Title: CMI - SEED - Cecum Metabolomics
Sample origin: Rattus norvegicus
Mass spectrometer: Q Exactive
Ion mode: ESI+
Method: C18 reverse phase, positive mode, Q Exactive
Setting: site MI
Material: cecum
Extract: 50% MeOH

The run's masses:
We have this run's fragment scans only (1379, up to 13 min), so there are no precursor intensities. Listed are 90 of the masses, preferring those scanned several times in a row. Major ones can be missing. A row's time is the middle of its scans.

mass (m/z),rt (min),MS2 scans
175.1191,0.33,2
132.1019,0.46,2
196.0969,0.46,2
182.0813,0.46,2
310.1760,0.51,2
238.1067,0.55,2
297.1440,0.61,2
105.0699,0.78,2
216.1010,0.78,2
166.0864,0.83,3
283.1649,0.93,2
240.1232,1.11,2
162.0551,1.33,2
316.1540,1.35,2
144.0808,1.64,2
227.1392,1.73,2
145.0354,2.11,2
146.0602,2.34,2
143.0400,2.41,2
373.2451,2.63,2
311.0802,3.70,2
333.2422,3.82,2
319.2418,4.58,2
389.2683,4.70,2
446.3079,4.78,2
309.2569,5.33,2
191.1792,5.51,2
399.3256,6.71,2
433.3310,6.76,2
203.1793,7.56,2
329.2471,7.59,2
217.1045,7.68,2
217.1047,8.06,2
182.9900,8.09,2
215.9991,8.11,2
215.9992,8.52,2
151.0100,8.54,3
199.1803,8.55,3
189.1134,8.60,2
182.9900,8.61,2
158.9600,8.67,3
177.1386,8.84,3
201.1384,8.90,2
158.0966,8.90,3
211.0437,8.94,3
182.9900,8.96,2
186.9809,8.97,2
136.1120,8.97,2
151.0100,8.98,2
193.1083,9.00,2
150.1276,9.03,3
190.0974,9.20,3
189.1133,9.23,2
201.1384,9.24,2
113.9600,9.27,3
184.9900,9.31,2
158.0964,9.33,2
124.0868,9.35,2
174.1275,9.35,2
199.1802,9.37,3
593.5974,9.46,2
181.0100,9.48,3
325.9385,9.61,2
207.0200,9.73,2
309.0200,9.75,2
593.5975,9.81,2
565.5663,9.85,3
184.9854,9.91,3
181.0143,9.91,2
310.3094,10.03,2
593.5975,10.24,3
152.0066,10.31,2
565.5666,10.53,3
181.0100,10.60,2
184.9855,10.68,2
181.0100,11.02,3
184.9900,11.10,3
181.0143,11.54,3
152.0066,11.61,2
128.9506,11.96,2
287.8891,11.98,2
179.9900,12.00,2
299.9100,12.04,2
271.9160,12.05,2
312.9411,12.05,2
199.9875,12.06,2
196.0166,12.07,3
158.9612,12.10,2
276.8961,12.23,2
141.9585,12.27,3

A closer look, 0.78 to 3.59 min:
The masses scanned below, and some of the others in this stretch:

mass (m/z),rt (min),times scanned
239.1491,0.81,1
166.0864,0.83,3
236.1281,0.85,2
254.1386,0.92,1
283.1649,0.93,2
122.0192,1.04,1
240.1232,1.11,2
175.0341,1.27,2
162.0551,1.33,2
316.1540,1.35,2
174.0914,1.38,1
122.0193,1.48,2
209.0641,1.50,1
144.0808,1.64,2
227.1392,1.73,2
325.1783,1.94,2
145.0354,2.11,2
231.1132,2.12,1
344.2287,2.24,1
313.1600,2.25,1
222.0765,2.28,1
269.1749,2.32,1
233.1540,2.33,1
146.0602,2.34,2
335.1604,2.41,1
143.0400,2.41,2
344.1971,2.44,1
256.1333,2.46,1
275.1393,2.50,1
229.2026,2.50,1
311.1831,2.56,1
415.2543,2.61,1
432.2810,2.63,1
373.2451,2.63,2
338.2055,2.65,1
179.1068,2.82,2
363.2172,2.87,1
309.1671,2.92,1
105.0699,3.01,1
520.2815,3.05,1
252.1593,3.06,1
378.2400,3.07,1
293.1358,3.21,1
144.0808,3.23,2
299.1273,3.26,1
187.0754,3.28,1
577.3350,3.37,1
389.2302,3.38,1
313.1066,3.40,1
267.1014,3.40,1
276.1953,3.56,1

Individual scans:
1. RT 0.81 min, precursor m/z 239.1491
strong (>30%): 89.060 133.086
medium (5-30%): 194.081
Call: [M+H]+ of C10H22O6; best candidate, uncertain: pentaethylene glycol, OCCOCCOCCOCCOCCO.
Possible structures for C10H22O6 [M+H]+ (probability): pentaethylene glycol, OCCOCCOCCOCCOCCO (52%); not listed (48%)
Assigned peaks: 89.060 = C4H9O2+; 133.086 = C6H13O3+

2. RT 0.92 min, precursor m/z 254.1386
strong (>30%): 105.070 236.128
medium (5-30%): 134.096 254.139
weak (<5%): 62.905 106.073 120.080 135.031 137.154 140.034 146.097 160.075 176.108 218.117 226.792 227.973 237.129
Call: Ion C13H20NO4+, likely [M+H]+ of C13H19NO4; structure open. Class: Benzene and substituted derivatives.
Assigned peaks: 105.070 = C8H9+; 134.096 = C9H12N+; 236.128 = C13H18NO3+ loss of H2O; 254.139 = C13H20NO4+ (precursor)

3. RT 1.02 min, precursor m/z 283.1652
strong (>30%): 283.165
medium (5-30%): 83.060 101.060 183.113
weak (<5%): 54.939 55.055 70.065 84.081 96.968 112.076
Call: Best ion formula, uncertain: C14H23N2O4+.
Possible structures for C14H23N2O4 [M]+ (probability): Cc1n(CCCCC(=O)O)cc[n+]1CCCCC(=O)O (in silico) (16%); not listed (84%)
Assigned peaks: 55.055 = C4H7+; 70.065 = C4H8N+; 83.060 = C4H7N2+; 84.081 = C5H10N+; 101.060 = C5H9O2+; 112.076 = C6H10NO+; 183.113 = C9H15N2O2+; 283.165 = C14H23N2O4+ (precursor)

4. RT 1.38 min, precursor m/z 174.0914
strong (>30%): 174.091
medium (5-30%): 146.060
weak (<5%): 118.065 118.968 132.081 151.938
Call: The ion is C11H12NO+.
Assigned peaks: 118.065 = C8H8N+ loss of C3H4O; 132.081 = C9H10N+ loss of C2H2O; 146.060 = C9H8NO+ loss of C2H4; 174.091 = C11H12NO+ (precursor)

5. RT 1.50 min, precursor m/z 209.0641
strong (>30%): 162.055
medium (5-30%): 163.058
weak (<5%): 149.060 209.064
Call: Ion C10H10NO4+, likely [M+H]+ of C10H9NO4; structure open. The selected precursor is its M+1 isotope peak.

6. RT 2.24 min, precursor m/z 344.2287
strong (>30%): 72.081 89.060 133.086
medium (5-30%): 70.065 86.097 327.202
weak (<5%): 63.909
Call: Best ion formula, uncertain: C14H34NO8+.
Assigned peaks: 89.060 = C4H9O2+; 133.086 = C6H13O3+; 327.202 = C14H31O8+ loss of NH3

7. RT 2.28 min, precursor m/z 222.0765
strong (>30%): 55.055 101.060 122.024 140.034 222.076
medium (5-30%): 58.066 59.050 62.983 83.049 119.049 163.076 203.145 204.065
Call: Ion C11H12NO4+; neutral C11H11NO4, RDBE 7; structure open.
Assigned peaks: 55.055 = C4H7+; 58.066 = C3H8N+; 59.050 = C3H7O+; 83.049 = C5H7O+; 101.060 = C5H9O2+; 119.049 = C8H7O+; 122.024 = C6H4NO2+; 140.034 = C6H6NO3+ loss of C5H6O; 163.076 = C10H11O2+ loss of CHNO2; 204.065 = C11H10NO3+ loss of H2O; 222.076 = C11H12NO4+ (precursor)

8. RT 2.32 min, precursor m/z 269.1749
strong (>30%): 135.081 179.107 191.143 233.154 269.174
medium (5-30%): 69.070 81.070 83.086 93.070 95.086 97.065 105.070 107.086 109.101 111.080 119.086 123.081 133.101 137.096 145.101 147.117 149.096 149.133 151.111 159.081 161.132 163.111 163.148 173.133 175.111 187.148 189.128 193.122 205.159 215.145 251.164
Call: Ion C15H25O4+, likely [M+H]+ of C15H24O4; structure open.
Possible structures for C15H24O4 [M+H]+ (probability): Deoxydihydro-artemisinin, CC1CCC2C(C)C(O)OC3OC4(C)CCC1C32O4 (10%); CC1CCC2C(C)COC3OC4(C)CCC1C32OO4 (3%); not listed (87%)
Assigned peaks: 69.070 = C5H9+; 81.070 = C6H9+; 83.086 = C6H11+; 93.070 = C7H9+; 95.086 = C7H11+; 97.065 = C6H9O+; 105.070 = C8H9+; 107.086 = C8H11+; 109.101 = C8H13+; 111.080 = C7H11O+; 119.086 = C9H11+; 123.081 = C8H11O+; 133.101 = C10H13+; 135.081 = C9H11O+; 137.096 = C9H13O+; 145.101 = C11H13+; 147.117 = C11H15+; 149.096 = C10H13O+; 149.133 = C11H17+; 151.111 = C10H15O+; 161.132 = C12H17+; 163.111 = C11H15O+; 163.148 = C12H19+; 173.133 = C13H17+; 175.111 = C12H15O+; 179.107 = C11H15O2+ loss of C4H10O2; 187.148 = C14H19+; 189.128 = C13H17O+; 191.143 = C13H19O+ loss of C2H6O3; 193.122 = C12H17O2+ loss of C3H8O2; 205.159 = C14H21O+ loss of CH2O2 + H2O; 233.154 = C15H21O2+ loss of 2 H2O; 251.164 = C15H23O3+ loss of H2O; 269.174 = C15H25O4+ (precursor)

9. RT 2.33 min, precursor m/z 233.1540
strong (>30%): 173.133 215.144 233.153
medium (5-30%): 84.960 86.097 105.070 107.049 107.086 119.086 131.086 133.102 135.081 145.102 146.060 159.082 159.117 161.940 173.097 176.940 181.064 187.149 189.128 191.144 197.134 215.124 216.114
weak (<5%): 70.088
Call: Appears at about the same time as scan 8, and the two masses fit one molecule, C15H24O4, as [M+H]+ there and [M+H-2H2O]+ here. From this scan alone: Mass differences fit H2O to 215.144, 2 H2O to 197.134, CH2O2 to 187.149, C2H4O2 to 173.133. By mass alone: 173.133 C13H17+, 159.117 C12H15+, 135.081 C9H11O+, 133.102 C10H13+, 131.086 C10H11+, 119.086 C9H11+, 107.086 C8H11+, 107.049 C7H7O+, 105.070 C8H9+, 86.097 C5H12N+.

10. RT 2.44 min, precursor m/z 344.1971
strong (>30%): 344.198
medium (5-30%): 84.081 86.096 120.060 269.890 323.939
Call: By mass alone: 86.096 C5H12N+, 84.081 C5H10N+. Possible markers: 86.096 (leucine or isoleucine immonium), 84.081 (lysine or pipecolate immonium).

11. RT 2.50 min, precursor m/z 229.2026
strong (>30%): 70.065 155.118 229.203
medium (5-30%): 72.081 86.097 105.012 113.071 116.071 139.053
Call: Ion C11H25N4O+, likely [M+H]+ of C11H24N4O; structure open. A better scan would help confirm this.
Possible structures for C11H24N4O [M+H]+ (probability): NCCCNCCCCN1CCCNC1=O (in silico) (13%); N-(3-aminopropyl)-N'-(3-isocyanatopropyl)butane-1,4-diamine, NCCCNCCCCNCCCN=C=O (3%); not listed (84%)
Assigned peaks: 70.065 = C4H8N+; 72.081 = C4H10N+; 86.097 = C5H12N+; 113.071 = C5H9N2O+; 155.118 = C8H15N2O+ loss of C3H10N2; 229.203 = C11H25N4O+ (precursor)

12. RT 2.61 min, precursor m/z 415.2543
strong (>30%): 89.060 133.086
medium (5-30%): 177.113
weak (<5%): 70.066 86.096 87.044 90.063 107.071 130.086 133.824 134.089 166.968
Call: [M+H]+ of C18H38O10. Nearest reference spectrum Nonaethylene glycol, OCCOCCOCCOCCOCCOCCOCCOCCOCCO; the fit is partial, so an isomer is as likely. (Organooxygen compounds).
Assigned peaks: 87.044 = C4H7O2+; 89.060 = C4H9O2+; 107.071 = C4H11O3+; 133.086 = C6H13O3+; 177.113 = C8H17O4+

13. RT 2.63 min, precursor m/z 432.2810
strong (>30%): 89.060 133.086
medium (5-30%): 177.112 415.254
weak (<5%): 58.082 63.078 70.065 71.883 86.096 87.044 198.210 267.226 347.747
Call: Appears at about the same time as scan 12, and together they fit one molecule, C18H38O10, as [M+H]+ there and [M+NH4]+ here. Likely Nonaethylene glycol, OCCOCCOCCOCCOCCOCCOCCOCCOCCO (C18H38O10, [M+NH4]+). Class: Organooxygen compounds.
Possible structures for C18H38O10 [M+NH4]+ (probability): Nonaethylene glycol, OCCOCCOCCOCCOCCOCCOCCOCCOCCO (87%); not listed (13%)
Assigned peaks: 89.060 = C4H9O2+ (piece *CCOCCO); 133.086 = C6H13O3+ (piece *CCOCCOCCO); 177.112 = C8H17O4+ (piece *CCOCCOCCOCCO); 415.254 = C18H39O10+ loss of NH3

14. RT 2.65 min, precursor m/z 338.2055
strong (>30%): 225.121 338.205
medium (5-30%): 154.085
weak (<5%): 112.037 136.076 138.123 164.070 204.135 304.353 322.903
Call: Ion C15H29N3NaO4+, likely [M+Na]+ of C15H29N3O4; structure open.
Assigned peaks: 112.037 = C3H7NNaO2+; 136.076 = C8H10NO+; 154.085 = C6H13NNaO2+; 164.070 = C9H10NO2+; 225.121 = C9H18N2NaO3+; 338.205 = C15H29N3NaO4+ (precursor)

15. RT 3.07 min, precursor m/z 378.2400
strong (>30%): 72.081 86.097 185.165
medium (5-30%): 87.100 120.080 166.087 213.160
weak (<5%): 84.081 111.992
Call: Ion C20H32N3O4+, likely [M+H]+ of C20H31N3O4; structure open. Class: Polypeptides.
Possible structures for C20H31N3O4 [M+H]+ (probability): Ile-Val-Phe, CCC(C)C(N)C(=O)NC(C(=O)NC(Cc1ccccc1)C(=O)O)C(C)C (44%); Leu-Val-Phe, CC(C)CC(N)C(=O)NC(C(=O)NC(Cc1ccccc1)C(=O)O)C(C)C (4%); Val-Ile-Phe, CCC(C)C(NC(=O)C(N)C(C)C)C(=O)NC(Cc1ccccc1)C(=O)O (3%); not listed (49%)
Assigned peaks: 72.081 = C4H10N+; 84.081 = C5H10N+; 86.097 = C5H12N+; 120.080 = C8H10N+; 166.087 = C9H12NO2+; 185.165 = C10H21N2O+; 213.160 = C11H21N2O2+

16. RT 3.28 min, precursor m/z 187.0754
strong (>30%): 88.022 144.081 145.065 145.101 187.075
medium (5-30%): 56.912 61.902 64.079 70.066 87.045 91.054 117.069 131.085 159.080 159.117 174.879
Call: Mass differences fit CO to 159.080, C2H2O to 145.065. By mass alone: 131.085 C10H11+, 91.054 C7H7+, 70.066 C4H8N+. Possible markers: 70.066 (proline immonium).

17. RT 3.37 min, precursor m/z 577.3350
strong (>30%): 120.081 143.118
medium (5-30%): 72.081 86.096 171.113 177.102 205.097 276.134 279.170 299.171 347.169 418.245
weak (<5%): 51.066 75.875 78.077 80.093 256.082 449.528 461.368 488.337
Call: Ion C28H45N6O7+, likely [M+H]+ of C28H44N6O7; structure open.
Assigned peaks: 72.081 = C4H10N+; 86.096 = C5H12N+; 120.081 = C8H10N+; 143.118 = C7H15N2O+; 171.113 = C8H15N2O2+; 177.102 = C10H13N2O+; 205.097 = C11H13N2O2+; 256.082 = C11H14NO6+; 276.134 = C14H18N3O3+; 279.170 = C15H23N2O3+; 299.171 = C13H23N4O4+; 418.245 = C21H32N5O4+

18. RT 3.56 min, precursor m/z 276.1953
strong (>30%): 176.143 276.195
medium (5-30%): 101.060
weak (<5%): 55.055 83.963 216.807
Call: The ion is C17H26NO2+.
Assigned peaks: 55.055 = C4H7+; 101.060 = C5H9O2+; 176.143 = C12H18N+; 276.195 = C17H26NO2+ (precursor)

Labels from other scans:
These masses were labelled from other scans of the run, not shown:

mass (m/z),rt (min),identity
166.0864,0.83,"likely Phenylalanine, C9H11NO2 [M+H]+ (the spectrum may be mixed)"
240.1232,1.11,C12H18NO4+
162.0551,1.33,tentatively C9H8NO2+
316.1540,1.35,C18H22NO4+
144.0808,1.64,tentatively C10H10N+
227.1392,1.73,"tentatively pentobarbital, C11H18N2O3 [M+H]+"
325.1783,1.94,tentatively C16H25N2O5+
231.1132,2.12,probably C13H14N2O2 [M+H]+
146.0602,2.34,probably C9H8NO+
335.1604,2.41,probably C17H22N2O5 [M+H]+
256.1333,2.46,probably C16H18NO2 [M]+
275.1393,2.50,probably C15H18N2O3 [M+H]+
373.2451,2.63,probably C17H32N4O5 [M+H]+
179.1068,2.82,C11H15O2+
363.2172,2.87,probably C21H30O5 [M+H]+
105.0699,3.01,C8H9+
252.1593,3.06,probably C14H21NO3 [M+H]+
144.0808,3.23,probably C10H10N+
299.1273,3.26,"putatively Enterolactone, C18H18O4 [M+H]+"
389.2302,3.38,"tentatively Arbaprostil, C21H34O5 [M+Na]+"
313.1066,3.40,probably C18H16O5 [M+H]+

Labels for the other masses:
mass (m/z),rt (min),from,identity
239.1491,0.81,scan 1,"tentatively pentaethylene glycol, C10H22O6 [M+H]+, usually a lab contaminant"
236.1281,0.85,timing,probably [M+H-H2O]+ of the molecule that gives 254.1386 (C13H19NO4)
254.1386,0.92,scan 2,probably C13H19NO4 [M+H]+
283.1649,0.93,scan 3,tentatively C14H23N2O4+
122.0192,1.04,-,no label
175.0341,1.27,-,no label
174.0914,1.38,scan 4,C11H12NO+
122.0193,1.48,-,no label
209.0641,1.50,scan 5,perhaps an isotope peak of C10H10NO4+
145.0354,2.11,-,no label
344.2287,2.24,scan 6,tentatively C14H34NO8+
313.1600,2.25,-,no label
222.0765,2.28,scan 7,C11H12NO4+
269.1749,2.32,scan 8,probably C15H24O4 [M+H]+
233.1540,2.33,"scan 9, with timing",probably [M+H-2H2O]+ of the molecule that gives 269.1749 (C15H24O4)
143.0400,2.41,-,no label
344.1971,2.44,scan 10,no label
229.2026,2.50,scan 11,probably C11H24N4O [M+H]+
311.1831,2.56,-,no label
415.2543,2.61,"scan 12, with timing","probably [M+H]+ of the molecule that gives 432.2810 (likely Nonaethylene glycol), usually a lab contaminant"
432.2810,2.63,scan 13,"likely Nonaethylene glycol, C18H38O10 [M+NH4]+, usually a lab contaminant"
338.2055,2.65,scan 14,probably C15H29N3O4 [M+Na]+
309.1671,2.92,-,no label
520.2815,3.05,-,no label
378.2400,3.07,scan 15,probably C20H31N3O4 [M+H]+
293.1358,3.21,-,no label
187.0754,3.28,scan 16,no label
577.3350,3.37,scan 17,probably C28H44N6O7 [M+H]+
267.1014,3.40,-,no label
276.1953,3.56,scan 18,C17H26NO2+

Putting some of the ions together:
- At 0.92 min, 2 masses probably come from one molecule, C13H19NO4: 254.1386 [M+H]+ and 236.1281 [M+H-H2O]+.
- At 2.32 min, 2 masses probably come from one molecule, C15H24O4: 269.1749 [M+H]+ and 233.1540 [M+H-2H2O]+.
- At 2.63 min, 2 masses probably come from one molecule, likely Nonaethylene glycol (C18H38O10), usually a lab contaminant: 432.2810 [M+NH4]+ and 415.2543 [M+H]+.